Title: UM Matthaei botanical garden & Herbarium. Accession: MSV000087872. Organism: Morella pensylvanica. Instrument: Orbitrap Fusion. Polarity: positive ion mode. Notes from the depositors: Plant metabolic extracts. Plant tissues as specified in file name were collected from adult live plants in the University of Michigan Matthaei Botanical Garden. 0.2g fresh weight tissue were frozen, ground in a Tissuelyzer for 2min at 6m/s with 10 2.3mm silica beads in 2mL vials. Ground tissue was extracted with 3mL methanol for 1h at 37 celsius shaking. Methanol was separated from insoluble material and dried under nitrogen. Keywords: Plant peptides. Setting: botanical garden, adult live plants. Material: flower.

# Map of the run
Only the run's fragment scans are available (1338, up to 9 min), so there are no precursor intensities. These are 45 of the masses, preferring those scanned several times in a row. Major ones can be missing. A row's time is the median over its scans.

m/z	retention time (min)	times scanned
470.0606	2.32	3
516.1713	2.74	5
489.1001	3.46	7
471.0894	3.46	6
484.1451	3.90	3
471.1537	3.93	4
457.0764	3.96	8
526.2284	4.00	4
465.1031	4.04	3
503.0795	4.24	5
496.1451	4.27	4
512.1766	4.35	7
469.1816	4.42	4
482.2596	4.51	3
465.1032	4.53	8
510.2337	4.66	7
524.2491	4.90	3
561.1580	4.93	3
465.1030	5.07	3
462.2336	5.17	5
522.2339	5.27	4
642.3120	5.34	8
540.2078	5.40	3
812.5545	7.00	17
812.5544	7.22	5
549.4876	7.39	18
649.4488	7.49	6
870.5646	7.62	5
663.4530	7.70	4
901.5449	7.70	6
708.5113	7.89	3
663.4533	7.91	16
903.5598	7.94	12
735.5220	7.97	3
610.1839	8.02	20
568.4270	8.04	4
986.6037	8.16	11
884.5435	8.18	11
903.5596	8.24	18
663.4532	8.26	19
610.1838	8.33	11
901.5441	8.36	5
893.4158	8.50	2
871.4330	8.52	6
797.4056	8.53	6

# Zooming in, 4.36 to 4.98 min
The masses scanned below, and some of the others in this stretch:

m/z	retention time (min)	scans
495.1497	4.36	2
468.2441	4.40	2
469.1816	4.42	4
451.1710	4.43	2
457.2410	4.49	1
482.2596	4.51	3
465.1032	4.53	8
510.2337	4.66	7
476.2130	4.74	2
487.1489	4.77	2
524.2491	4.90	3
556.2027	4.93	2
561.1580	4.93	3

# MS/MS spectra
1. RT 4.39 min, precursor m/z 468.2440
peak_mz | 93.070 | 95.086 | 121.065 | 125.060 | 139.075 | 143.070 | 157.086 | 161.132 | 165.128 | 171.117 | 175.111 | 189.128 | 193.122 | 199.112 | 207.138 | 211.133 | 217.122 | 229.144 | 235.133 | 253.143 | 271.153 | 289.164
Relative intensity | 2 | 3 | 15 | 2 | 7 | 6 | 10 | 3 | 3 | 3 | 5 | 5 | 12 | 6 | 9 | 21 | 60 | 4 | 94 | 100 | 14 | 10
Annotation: C20H38NO11+; most likely C20H34O11 as [M+NH4]+. No structure assigned. Confidence 0.99.
Peaks:
  m/z 121.065 C8H9O+
  m/z 139.075 C8H11O2+
  m/z 143.070 C7H11O3+
  m/z 157.086 C8H13O3+
  m/z 189.128 C13H17O+
  m/z 193.122 C12H17O2+
  m/z 199.112 C14H15O+
  m/z 207.138 C13H19O2+
  m/z 211.133 C12H19O3+
  m/z 217.122 C14H17O2+
  m/z 229.144 C12H21O4+
  m/z 235.133 C14H19O3+
  m/z 253.143 C14H21O4+
  m/z 271.153 C14H23O5+
  m/z 289.164 C14H25O6+

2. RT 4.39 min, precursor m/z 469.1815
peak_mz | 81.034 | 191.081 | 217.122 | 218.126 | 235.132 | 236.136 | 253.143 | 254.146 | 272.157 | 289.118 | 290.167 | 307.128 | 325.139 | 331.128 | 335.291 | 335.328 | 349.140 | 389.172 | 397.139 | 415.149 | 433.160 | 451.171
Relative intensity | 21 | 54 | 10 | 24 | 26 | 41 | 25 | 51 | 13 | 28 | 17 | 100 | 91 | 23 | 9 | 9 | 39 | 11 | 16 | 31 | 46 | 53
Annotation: Tentative composition C21H29N2O10+. A better scan would help confirm this. Confidence 0.83.
Peaks:
  m/z 81.034 C5H5O+
  m/z 191.081 C10H11N2O2+
  m/z 217.122 C14H17O2+
  m/z 235.132 C14H19O3+
  m/z 253.143 C14H21O4+
  m/z 289.118 C15H17N2O4+
  m/z 307.128 C15H19N2O5+
  m/z 325.139 C15H21N2O6+
  m/z 331.128 C17H19N2O5+
  m/z 349.140 C17H21N2O6+
  m/z 389.172 C20H25N2O6+
  m/z 397.139 C21H21N2O6+
  m/z 415.149 C21H23N2O7+
  m/z 433.160 C21H25N2O8+
  m/z 451.171 C21H27N2O9+

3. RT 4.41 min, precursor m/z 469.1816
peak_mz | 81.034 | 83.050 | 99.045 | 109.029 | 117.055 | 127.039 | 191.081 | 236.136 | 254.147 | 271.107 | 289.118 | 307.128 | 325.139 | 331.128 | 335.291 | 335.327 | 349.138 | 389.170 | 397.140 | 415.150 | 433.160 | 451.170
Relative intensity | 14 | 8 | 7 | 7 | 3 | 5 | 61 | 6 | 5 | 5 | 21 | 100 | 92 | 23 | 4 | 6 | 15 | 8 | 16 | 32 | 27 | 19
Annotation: Tentative composition C21H29N2O10+. Confidence 0.85.
Peaks:
  m/z 81.034 C5H5O+
  m/z 83.050 C5H7O+
  m/z 99.045 C5H7O2+
  m/z 109.029 C6H5O2+
  m/z 127.039 C6H7O3+
  m/z 191.081 C10H11N2O2+
  m/z 271.107 C15H15N2O3+
  m/z 289.118 C15H17N2O4+
  m/z 307.128 C15H19N2O5+
  m/z 325.139 C15H21N2O6+
  m/z 331.128 C17H19N2O5+
  m/z 349.138 C17H21N2O6+
  m/z 389.170 C20H25N2O6+
  m/z 397.140 C21H21N2O6+
  m/z 415.150 C21H23N2O7+
  m/z 433.160 C21H25N2O8+
  m/z 451.170 C21H27N2O9+

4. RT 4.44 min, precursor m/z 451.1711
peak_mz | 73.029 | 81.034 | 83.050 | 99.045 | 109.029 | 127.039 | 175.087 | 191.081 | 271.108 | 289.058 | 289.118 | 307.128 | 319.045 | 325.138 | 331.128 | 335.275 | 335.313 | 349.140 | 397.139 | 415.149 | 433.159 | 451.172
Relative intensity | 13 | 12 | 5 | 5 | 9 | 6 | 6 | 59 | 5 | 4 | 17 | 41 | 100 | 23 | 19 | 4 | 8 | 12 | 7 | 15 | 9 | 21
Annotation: Tentative composition C21H27N2O9+. Confidence 0.64.
Peaks:
  m/z 73.029 C3H5O2+
  m/z 81.034 C5H5O+
  m/z 83.050 C5H7O+
  m/z 99.045 C5H7O2+
  m/z 109.029 C6H5O2+
  m/z 127.039 C6H7O3+
  m/z 175.087 C10H11N2O+
  m/z 191.081 C10H11N2O2+
  m/z 271.108 C15H15N2O3+
  m/z 289.118 C15H17N2O4+
  m/z 307.128 C15H19N2O5+
  m/z 319.045 C15H11O8+
  m/z 325.138 C15H21N2O6+
  m/z 331.128 C17H19N2O5+
  m/z 349.140 C17H21N2O6+
  m/z 397.139 C21H21N2O6+
  m/z 415.149 C21H23N2O7+
  m/z 433.159 C21H25N2O8+
  m/z 451.172 C21H27N2O9+ precursor

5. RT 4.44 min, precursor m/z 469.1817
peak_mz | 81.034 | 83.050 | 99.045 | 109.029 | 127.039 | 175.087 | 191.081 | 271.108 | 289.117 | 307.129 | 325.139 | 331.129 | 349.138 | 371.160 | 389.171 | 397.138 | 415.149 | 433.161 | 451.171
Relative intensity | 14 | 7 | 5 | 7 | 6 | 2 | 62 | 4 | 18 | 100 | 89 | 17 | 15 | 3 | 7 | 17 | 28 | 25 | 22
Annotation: Tentative composition C21H29N2O10+. Confidence 0.85.
Peaks:
  m/z 81.034 C5H5O+
  m/z 83.050 C5H7O+
  m/z 99.045 C5H7O2+
  m/z 109.029 C6H5O2+
  m/z 127.039 C6H7O3+
  m/z 191.081 C10H11N2O2+
  m/z 271.108 C15H15N2O3+
  m/z 289.117 C15H17N2O4+
  m/z 307.129 C15H19N2O5+
  m/z 325.139 C15H21N2O6+
  m/z 331.129 C17H19N2O5+
  m/z 349.138 C17H21N2O6+
  m/z 389.171 C20H25N2O6+
  m/z 397.138 C21H21N2O6+
  m/z 415.149 C21H23N2O7+
  m/z 433.161 C21H25N2O8+
  m/z 451.171 C21H27N2O9+

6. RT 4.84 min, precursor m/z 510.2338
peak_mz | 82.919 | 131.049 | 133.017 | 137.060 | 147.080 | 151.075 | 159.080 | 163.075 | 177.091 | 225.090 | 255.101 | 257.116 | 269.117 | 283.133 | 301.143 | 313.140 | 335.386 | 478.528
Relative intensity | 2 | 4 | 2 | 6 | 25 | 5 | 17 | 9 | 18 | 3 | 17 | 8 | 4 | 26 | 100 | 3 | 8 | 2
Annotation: Tentatively COc1cc(C2Oc3c(OC)cc(CCCO)cc3C2COC2OC(CO)C(O)C2O)ccc1O or a related isomer (C25H32O10, [M+NH4]+). Confidence 0.52. Likely class: 2-arylbenzofuran flavonoids.
Peaks:
  m/z 131.049 C9H7O+
  m/z 137.060 C8H9O2+
  m/z 147.080 C10H11O+
  m/z 151.075 C9H11O2+
  m/z 159.080 C11H11O+
  m/z 163.075 C10H11O2+
  m/z 177.091 C11H13O2+
  m/z 255.101 C16H15O3+
  m/z 257.116 C16H17O3+
  m/z 269.117 C17H17O3+
  m/z 283.133 C18H19O3+
  m/z 301.143 C18H21O4+

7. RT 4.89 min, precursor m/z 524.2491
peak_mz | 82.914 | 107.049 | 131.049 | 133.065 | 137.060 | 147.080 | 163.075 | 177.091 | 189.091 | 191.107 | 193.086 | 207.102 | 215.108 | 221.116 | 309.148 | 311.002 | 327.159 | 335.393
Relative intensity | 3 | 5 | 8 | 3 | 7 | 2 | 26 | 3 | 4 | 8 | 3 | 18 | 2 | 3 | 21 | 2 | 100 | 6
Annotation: C26H38NO10+; most likely C26H34O10 as [M+NH4]+. No structure assigned. Confidence 0.97.
Peaks:
  m/z 107.049 C7H7O+
  m/z 131.049 C9H7O+
  m/z 137.060 C8H9O2+
  m/z 163.075 C10H11O2+
  m/z 189.091 C12H13O2+
  m/z 191.107 C12H15O2+
  m/z 207.102 C12H15O3+
  m/z 327.159 C20H23O4+

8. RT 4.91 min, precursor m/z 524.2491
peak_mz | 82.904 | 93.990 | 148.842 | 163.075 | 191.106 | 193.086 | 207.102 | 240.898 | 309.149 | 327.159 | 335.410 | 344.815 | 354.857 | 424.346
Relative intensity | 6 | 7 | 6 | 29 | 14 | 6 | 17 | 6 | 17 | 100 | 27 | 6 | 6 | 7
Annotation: Likely Icariside E4, COc1cc(C2Oc3c(OC)cc(CCCO)cc3C2CO)ccc1OC1OC(C)C(O)C(O)C1O or a close isomer (C26H34O10, [M+NH4]+). Confidence 0.73. Likely class: 2-arylbenzofuran flavonoids. A better scan would help confirm this.
Peaks:
  m/z 163.075 C10H11O2+
  m/z 193.086 C11H13O3+
  m/z 207.102 C12H15O3+
  m/z 327.159 C20H23O4+

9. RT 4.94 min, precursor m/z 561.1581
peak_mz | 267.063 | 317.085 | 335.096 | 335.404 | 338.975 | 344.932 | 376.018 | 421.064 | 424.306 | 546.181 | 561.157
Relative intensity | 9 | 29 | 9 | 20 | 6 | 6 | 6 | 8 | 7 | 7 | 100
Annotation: Tentative composition C25H30NaO13+.

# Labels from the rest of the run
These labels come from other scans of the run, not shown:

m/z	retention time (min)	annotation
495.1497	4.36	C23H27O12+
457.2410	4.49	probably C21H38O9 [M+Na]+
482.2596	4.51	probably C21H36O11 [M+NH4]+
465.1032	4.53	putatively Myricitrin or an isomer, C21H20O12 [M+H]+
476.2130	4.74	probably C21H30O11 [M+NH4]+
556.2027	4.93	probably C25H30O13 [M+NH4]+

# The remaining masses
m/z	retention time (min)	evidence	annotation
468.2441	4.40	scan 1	probably C20H34O11 [M+NH4]+
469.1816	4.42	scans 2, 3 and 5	tentatively C21H29N2O10+
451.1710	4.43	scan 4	tentatively C21H27N2O9+
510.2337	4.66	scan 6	tentatively COc1cc(C2Oc3c(OC)cc(CCCO)cc3C2COC2OC(CO)C(O)C2O)ccc1O or an isomer, C25H32O10 [M+NH4]+
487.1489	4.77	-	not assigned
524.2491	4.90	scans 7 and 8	likely Icariside E4 or an isomer, C26H34O10 [M+NH4]+
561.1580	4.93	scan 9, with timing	probably [M+Na]+ of the molecule that gives 556.2027 (C25H30O13)

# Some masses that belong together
- At 4.93 min, 2 masses probably come from one molecule, C25H30O13: 556.2027 [M+NH4]+ and 561.1580 [M+Na]+.